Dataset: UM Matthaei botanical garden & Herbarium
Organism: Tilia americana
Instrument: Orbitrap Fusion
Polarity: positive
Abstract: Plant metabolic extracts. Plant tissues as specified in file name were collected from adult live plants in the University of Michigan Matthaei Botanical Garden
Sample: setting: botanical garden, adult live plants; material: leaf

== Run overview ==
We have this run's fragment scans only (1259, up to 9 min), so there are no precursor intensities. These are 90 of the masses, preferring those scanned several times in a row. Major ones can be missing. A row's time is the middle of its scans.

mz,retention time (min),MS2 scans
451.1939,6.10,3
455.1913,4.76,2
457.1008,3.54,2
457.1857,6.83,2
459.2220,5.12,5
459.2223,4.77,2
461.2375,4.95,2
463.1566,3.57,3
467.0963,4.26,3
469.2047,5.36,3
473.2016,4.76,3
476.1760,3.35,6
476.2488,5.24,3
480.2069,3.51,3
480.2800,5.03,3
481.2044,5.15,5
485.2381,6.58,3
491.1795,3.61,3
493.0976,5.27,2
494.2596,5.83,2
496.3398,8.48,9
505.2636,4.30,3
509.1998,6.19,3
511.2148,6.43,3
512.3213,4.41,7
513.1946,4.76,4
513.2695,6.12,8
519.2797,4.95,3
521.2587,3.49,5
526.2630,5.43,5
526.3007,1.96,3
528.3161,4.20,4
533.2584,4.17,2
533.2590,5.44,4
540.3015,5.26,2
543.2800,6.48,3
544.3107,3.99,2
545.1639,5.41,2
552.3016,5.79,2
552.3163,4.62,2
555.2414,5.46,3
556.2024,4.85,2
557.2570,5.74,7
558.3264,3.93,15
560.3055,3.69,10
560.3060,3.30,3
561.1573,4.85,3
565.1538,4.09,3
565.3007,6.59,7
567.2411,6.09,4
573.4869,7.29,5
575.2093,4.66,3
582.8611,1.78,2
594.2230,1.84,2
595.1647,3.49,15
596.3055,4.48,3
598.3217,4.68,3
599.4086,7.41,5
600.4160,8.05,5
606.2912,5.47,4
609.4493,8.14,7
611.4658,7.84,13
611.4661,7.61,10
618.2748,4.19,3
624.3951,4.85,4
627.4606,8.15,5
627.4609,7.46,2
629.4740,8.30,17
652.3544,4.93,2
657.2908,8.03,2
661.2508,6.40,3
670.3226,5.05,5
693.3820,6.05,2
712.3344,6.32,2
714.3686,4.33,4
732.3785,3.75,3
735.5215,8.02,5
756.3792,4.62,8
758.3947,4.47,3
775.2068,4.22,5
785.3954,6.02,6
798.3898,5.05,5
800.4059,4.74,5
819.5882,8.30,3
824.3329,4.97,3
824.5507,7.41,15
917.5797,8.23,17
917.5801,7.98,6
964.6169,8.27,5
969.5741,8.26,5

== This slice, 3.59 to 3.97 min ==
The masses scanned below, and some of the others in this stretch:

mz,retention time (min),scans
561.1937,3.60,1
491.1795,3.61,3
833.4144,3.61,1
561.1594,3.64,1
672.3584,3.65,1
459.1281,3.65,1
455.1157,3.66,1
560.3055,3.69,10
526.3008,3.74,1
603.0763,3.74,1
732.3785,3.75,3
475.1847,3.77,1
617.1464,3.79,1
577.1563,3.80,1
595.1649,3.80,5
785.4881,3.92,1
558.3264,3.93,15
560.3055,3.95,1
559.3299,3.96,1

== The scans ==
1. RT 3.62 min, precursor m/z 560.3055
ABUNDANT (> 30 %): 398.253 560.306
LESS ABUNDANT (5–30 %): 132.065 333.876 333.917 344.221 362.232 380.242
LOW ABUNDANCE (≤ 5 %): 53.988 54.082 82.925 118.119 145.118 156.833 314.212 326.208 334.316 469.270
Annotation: Likely formula C27H45NO11 ([M+H]+, ion C27H46NO11+). Estimated probability 0.95.
Chance of each structure for C27H45NO11 [M+H]+: OCC1NC(C(O)CCCCCCC(O)C(O)Cc2ccccc2)C(OC2OC(CO)C(O)C(O)C2O)C1O (in silico) (7%) | OCC1NC(C(O)CCCCCCC(O)C(O)Cc2ccccc2)C(O)C1OC1OC(CO)C(O)C(O)C1O (in silico) (4%) | none of these (89%)
Fragment ions: 560.306 = C27H46NO11+ precursor | 398.253 = C21H36NO6+ | 380.242 = C21H34NO5+ | 362.232 = C21H32NO4+ | 132.065 = C5H10NO3+

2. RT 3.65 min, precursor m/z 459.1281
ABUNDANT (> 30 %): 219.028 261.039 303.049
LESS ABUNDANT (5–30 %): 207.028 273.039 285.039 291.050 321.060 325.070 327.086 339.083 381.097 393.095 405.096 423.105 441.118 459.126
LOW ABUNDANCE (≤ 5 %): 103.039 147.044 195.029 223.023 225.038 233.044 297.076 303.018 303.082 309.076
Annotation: Composition C23H23O10+; not identified further. Estimated probability 0.99.
Fragment ions: 459.126 = C23H23O10+ precursor | 441.118 = C23H21O9+ | 423.105 = C23H19O8+ | 405.096 = C23H17O7+ | 393.095 = C22H17O7+ | 381.097 = C21H17O7+ | 327.086 = C18H15O6+ | 325.070 = C18H13O6+ | 321.060 = C15H13O8+ | 303.049 = C15H11O7+ | 291.050 = C14H11O7+ | 285.039 = C15H9O6+ | 273.039 = C14H9O6+ | 261.039 = C13H9O6+ | 225.038 = C10H9O6+ | 219.028 = C11H7O5+ | 207.028 = C10H7O5+

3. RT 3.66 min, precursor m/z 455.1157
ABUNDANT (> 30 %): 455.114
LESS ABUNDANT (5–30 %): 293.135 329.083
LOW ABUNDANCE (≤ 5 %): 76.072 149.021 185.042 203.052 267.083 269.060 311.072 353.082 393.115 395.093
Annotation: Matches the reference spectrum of Licoagroside B. Formula C18H24O12, ion [M+Na]+, structure Cc1occc(=O)c1OC1OC(COC(=O)CC(C)(O)CC(=O)O)C(O)C(O)C1O. No standard was run, so an isomer is possible.
Fragment ions: 455.114 = C18H24NaO12+ precursor | 395.093 = C16H20NaO10+ | 393.115 = C17H22NaO9+ | 329.083 = C12H18NaO9+ | 267.083 = C11H16NaO6+ | 185.042 = C6H10NaO5+ | 149.021 = C6H6NaO3+

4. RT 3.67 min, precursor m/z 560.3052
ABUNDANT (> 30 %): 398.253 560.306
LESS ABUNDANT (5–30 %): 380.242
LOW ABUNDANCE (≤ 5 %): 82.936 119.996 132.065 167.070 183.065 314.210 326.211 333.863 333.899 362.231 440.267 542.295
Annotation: Likely formula C27H45NO11 ([M+H]+, ion C27H46NO11+). Estimated probability 0.94.
Chance of each structure for C27H45NO11 [M+H]+: OCC1NC(C(O)CCCCCCC(O)C(O)Cc2ccccc2)C(OC2OC(CO)C(O)C(O)C2O)C1O (in silico) (7%) | OCC1NC(C(O)CCCCCCC(O)C(O)Cc2ccccc2)C(O)C1OC1OC(CO)C(O)C(O)C1O (in silico) (4%) | none of these (89%)
Fragment ions: 560.306 = C27H46NO11+ precursor | 542.295 = C27H44NO10+ | 398.253 = C21H36NO6+ | 380.242 = C21H34NO5+ | 362.231 = C21H32NO4+ | 183.065 = C9H11O4+ | 132.065 = C5H10NO3+

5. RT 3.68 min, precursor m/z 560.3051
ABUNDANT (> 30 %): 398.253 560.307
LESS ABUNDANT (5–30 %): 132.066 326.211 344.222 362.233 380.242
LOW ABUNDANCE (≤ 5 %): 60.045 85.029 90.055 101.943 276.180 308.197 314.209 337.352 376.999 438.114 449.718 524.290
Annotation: Likely formula C27H45NO11 ([M+H]+, ion C27H46NO11+). Estimated probability 0.96.
Chance of each structure for C27H45NO11 [M+H]+: OCC1NC(C(O)CCCCCCC(O)C(O)Cc2ccccc2)C(OC2OC(CO)C(O)C(O)C2O)C1O (in silico) (7%) | OCC1NC(C(O)CCCCCCC(O)C(O)Cc2ccccc2)C(O)C1OC1OC(CO)C(O)C(O)C1O (in silico) (4%) | none of these (89%)
Fragment ions: 560.307 = C27H46NO11+ precursor | 398.253 = C21H36NO6+ | 380.242 = C21H34NO5+ | 362.233 = C21H32NO4+ | 132.066 = C5H10NO3+

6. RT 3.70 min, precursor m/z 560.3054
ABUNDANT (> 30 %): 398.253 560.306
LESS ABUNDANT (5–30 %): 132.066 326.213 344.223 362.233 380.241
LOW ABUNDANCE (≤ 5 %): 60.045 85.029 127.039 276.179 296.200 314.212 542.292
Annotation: Likely formula C27H45NO11 ([M+H]+, ion C27H46NO11+). Estimated probability 0.97.
Chance of each structure for C27H45NO11 [M+H]+: OCC1NC(C(O)CCCCCCC(O)C(O)Cc2ccccc2)C(OC2OC(CO)C(O)C(O)C2O)C1O (in silico) (7%) | OCC1NC(C(O)CCCCCCC(O)C(O)Cc2ccccc2)C(O)C1OC1OC(CO)C(O)C(O)C1O (in silico) (4%) | none of these (89%)
Fragment ions: 560.306 = C27H46NO11+ precursor | 398.253 = C21H36NO6+ | 362.233 = C21H32NO4+ | 132.066 = C5H10NO3+

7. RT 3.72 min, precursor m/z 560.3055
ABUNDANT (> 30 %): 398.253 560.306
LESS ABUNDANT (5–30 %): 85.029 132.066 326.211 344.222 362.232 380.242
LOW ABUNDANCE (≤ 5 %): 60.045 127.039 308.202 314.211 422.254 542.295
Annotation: Likely formula C27H45NO11 ([M+H]+, ion C27H46NO11+). Estimated probability 0.97.
Chance of each structure for C27H45NO11 [M+H]+: OCC1NC(C(O)CCCCCCC(O)C(O)Cc2ccccc2)C(OC2OC(CO)C(O)C(O)C2O)C1O (in silico) (7%) | OCC1NC(C(O)CCCCCCC(O)C(O)Cc2ccccc2)C(O)C1OC1OC(CO)C(O)C(O)C1O (in silico) (4%) | none of these (89%)
Fragment ions: 560.306 = C27H46NO11+ precursor | 398.253 = C21H36NO6+ | 380.242 = C21H34NO5+ | 362.232 = C21H32NO4+ | 132.066 = C5H10NO3+ | 85.029 = C4H5O2+

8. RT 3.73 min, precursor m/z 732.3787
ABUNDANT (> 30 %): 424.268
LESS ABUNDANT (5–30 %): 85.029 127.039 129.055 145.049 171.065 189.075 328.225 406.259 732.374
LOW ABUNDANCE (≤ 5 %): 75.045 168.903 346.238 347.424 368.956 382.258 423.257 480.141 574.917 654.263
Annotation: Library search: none. Formula candidates: C35H58NO15+ 0.58. Top candidate: [M+NH4]+ of C35H54O15. Assuming C35H58NO15+: fragment formulas: 424.268 C23H38NO6+, 406.259 C23H36NO5+, 189.075 C8H13O5+, 171.065 C8H11O4+, 145.049 C6H9O4+, 129.055 C6H9O3+, 127.039 C6H7O3+, 85.029 C4H5O2+, 75.045 C3H7O2+.

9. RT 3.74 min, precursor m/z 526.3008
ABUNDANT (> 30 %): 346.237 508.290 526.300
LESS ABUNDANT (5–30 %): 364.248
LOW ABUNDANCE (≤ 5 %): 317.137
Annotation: Composition C27H44NO9+; not identified further. Estimated probability 0.97.
Fragment ions: 526.300 = C27H44NO9+ precursor | 508.290 = C27H42NO8+ | 364.248 = C21H34NO4+ | 346.237 = C21H32NO3+

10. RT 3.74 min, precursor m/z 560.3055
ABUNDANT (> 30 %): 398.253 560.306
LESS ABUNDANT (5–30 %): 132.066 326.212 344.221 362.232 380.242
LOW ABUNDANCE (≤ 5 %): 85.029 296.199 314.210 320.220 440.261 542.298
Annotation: Likely formula C27H45NO11 ([M+H]+, ion C27H46NO11+). Estimated probability 0.97.
Chance of each structure for C27H45NO11 [M+H]+: OCC1NC(C(O)CCCCCCC(O)C(O)Cc2ccccc2)C(OC2OC(CO)C(O)C(O)C2O)C1O (in silico) (7%) | OCC1NC(C(O)CCCCCCC(O)C(O)Cc2ccccc2)C(O)C1OC1OC(CO)C(O)C(O)C1O (in silico) (4%) | none of these (89%)
Fragment ions: 560.306 = C27H46NO11+ precursor | 398.253 = C21H36NO6+ | 380.242 = C21H34NO5+ | 362.232 = C21H32NO4+ | 132.066 = C5H10NO3+ | 85.029 = C4H5O2+

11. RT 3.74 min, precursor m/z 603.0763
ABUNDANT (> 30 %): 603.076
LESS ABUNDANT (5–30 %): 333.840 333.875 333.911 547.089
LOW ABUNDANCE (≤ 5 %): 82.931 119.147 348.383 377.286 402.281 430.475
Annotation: Ion formula probably C30H19O14+. A better scan would help confirm this.

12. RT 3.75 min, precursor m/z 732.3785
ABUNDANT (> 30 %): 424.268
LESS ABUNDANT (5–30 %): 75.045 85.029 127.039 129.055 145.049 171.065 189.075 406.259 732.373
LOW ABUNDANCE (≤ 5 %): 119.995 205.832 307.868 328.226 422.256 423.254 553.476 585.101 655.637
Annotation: Ion formula probably C35H58NO15+. A better scan would help confirm this. Estimated probability 0.74.
Fragment ions: 732.373 = C35H58NO15+ precursor | 424.268 = C23H38NO6+ | 422.256 = C23H36NO6+ | 406.259 = C23H36NO5+ | 328.226 = C21H30NO2+ | 189.075 = C8H13O5+ | 171.065 = C8H11O4+ | 145.049 = C6H9O4+ | 129.055 = C6H9O3+ | 127.039 = C6H7O3+ | 85.029 = C4H5O2+ | 75.045 = C3H7O2+

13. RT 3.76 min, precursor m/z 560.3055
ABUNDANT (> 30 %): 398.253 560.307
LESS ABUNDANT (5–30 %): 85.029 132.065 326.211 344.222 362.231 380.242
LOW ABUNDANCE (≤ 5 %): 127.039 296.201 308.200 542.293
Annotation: Likely formula C27H45NO11 ([M+H]+, ion C27H46NO11+). Estimated probability 0.97.
Chance of each structure for C27H45NO11 [M+H]+: OCC1NC(C(O)CCCCCCC(O)C(O)Cc2ccccc2)C(OC2OC(CO)C(O)C(O)C2O)C1O (in silico) (7%) | OCC1NC(C(O)CCCCCCC(O)C(O)Cc2ccccc2)C(O)C1OC1OC(CO)C(O)C(O)C1O (in silico) (4%) | none of these (89%)
Fragment ions: 560.307 = C27H46NO11+ precursor | 398.253 = C21H36NO6+ | 380.242 = C21H34NO5+ | 362.231 = C21H32NO4+ | 132.065 = C5H10NO3+ | 85.029 = C4H5O2+

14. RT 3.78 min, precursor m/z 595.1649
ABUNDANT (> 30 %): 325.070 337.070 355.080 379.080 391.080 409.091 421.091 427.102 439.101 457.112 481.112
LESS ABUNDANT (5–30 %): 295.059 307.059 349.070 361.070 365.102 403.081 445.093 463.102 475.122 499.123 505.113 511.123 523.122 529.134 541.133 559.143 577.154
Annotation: Putatively Vicenin 2 (C27H30O15, [M+H]+): O=c1cc(-c2ccc(O)cc2)oc2c(C3OC(CO)C(O)C(O)C3O)c(O)c(C3OC(CO)C(O)C(O)C3O)c(O)c12.
Fragment ions: 559.143 = C27H27O13+ | 541.133 = C27H25O12+ | 523.122 = C27H23O11+ | 511.123 = C26H23O11+ | 505.113 = C27H21O10+ | 499.123 = C25H23O11+ | 481.112 = C25H21O10+ | 463.102 = C25H19O9+ | 457.112 = C23H21O10+ | 445.093 = C25H17O8+ | 427.102 = C22H19O9+ | 365.102 = C21H17O6+ | 355.080 = C19H15O7+ | 337.070 = C19H13O6+ | 325.070 = C18H13O6+ | 307.059 = C18H11O5+ | 295.059 = C17H11O5+

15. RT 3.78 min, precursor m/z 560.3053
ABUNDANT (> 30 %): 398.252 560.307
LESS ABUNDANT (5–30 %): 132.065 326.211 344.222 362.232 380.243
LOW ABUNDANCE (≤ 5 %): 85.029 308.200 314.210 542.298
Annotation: Likely formula C27H45NO11 ([M+H]+, ion C27H46NO11+). Estimated probability 0.97.
Chance of each structure for C27H45NO11 [M+H]+: OCC1NC(C(O)CCCCCCC(O)C(O)Cc2ccccc2)C(OC2OC(CO)C(O)C(O)C2O)C1O (in silico) (7%) | OCC1NC(C(O)CCCCCCC(O)C(O)Cc2ccccc2)C(O)C1OC1OC(CO)C(O)C(O)C1O (in silico) (4%) | none of these (89%)
Fragment ions: 560.307 = C27H46NO11+ precursor | 542.298 = C27H44NO10+ | 398.252 = C21H36NO6+ | 380.243 = C21H34NO5+ | 362.232 = C21H32NO4+ | 132.065 = C5H10NO3+

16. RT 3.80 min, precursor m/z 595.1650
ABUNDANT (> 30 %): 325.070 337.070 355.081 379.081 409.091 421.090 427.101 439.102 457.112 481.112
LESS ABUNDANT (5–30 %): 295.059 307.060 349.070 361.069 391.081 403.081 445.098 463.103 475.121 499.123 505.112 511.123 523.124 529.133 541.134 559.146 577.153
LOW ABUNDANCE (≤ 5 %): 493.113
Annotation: [M+H]+ of Vicenin 2 (C27H30O15); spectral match. O=c1cc(-c2ccc(O)cc2)oc2c(C3OC(CO)C(O)C(O)C3O)c(O)c(C3OC(CO)C(O)C(O)C3O)c(O)c12.
Fragment ions: 559.146 = C27H27O13+ | 541.134 = C27H25O12+ | 523.124 = C27H23O11+ | 511.123 = C26H23O11+ | 505.112 = C27H21O10+ | 499.123 = C25H23O11+ | 493.113 = C26H21O10+ | 481.112 = C25H21O10+ | 463.103 = C25H19O9+ | 457.112 = C23H21O10+ | 445.098 = C18H21O13+ | 427.101 = C22H19O9+ | 355.081 = C19H15O7+ | 337.070 = C19H13O6+ | 325.070 = C18H13O6+ | 307.060 = C18H11O5+ | 295.059 = C17H11O5+

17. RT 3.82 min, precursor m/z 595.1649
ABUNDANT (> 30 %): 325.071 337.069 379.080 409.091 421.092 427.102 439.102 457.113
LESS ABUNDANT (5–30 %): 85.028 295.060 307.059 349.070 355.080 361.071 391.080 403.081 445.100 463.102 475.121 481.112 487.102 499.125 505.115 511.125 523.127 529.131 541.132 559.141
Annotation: Neutral formula C27H30O15 ([M+H]+); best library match Vicenin 2, SMILES O=c1cc(-c2ccc(O)cc2)oc2c(C3OC(CO)C(O)C(O)C3O)c(O)c(C3OC(CO)C(O)C(O)C3O)c(O)c12. Alternative with the same formula: 5,7-dihydroxy-3-(4-hydroxyphenyl)-6,8-bis[3,4,5-trihydroxy-6-(hydroxymethyl)oxan-2-yl]chromen-4-one (O=c1c(-c2ccc(O)cc2)coc2c(C3OC(CO)C(O)C(O)C3O)c(O)c(C3OC(CO)C(O)C(O)C3O)c(O)c12).
Fragment ions: 541.132 = C27H25O12+ | 511.125 = C26H23O11+ | 505.115 = C27H21O10+ | 499.125 = C25H23O11+ | 481.112 = C25H21O10+ | 463.102 = C25H19O9+ | 457.113 = C23H21O10+ | 445.100 = C18H21O13+ | 427.102 = C22H19O9+ | 355.080 = C19H15O7+ | 337.069 = C19H13O6+ | 325.071 = C18H13O6+ | 307.059 = C18H11O5+ | 295.060 = C17H11O5+ | 85.028 = C4H5O2+

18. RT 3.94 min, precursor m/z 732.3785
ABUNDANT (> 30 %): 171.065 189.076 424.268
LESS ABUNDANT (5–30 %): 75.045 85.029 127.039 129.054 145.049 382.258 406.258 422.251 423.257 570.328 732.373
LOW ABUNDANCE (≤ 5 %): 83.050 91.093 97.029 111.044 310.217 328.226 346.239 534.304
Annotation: Ion formula probably C35H58NO15+. Estimated probability 0.78.
Fragment ions: 732.373 = C35H58NO15+ precursor | 570.328 = C29H48NO10+ | 424.268 = C23H38NO6+ | 423.257 = C20H39O9+ | 406.258 = C23H36NO5+ | 382.258 = C21H36NO5+ | 189.076 = C8H13O5+ | 171.065 = C8H11O4+ | 145.049 = C6H9O4+ | 129.054 = C6H9O3+ | 127.039 = C6H7O3+ | 85.029 = C4H5O2+ | 75.045 = C3H7O2+

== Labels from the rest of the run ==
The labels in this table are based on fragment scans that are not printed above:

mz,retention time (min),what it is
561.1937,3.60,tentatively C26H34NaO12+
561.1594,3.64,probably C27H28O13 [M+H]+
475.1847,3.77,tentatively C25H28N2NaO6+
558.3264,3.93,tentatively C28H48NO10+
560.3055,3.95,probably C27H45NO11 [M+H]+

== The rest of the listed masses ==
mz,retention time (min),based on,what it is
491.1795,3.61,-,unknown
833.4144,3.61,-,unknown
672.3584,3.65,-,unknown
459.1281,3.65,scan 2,C23H23O10+
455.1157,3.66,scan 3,"putatively Licoagroside B or an isomer, C18H24O12 [M+Na]+"
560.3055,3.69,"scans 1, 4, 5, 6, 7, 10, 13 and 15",probably C27H45NO11 [M+H]+
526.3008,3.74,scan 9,C27H44NO9+
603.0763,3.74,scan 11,tentatively C30H19O14+
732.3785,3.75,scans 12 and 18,tentatively C35H58NO15+
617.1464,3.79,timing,probably [M+Na]+ of the molecule that gives 595.1649 (putatively Vicenin 2)
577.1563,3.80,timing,probably [M+H-H2O]+ of the molecule that gives 595.1649 (putatively Vicenin 2)
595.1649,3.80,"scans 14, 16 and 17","putatively Vicenin 2, C27H30O15 [M+H]+"
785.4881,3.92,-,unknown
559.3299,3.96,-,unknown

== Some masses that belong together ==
- At 3.80 min, 3 masses probably come from one molecule, putatively Vicenin 2 (C27H30O15): 595.1649 [M+H]+, 617.1464 [M+Na]+ and 577.1563 [M+H-H2O]+.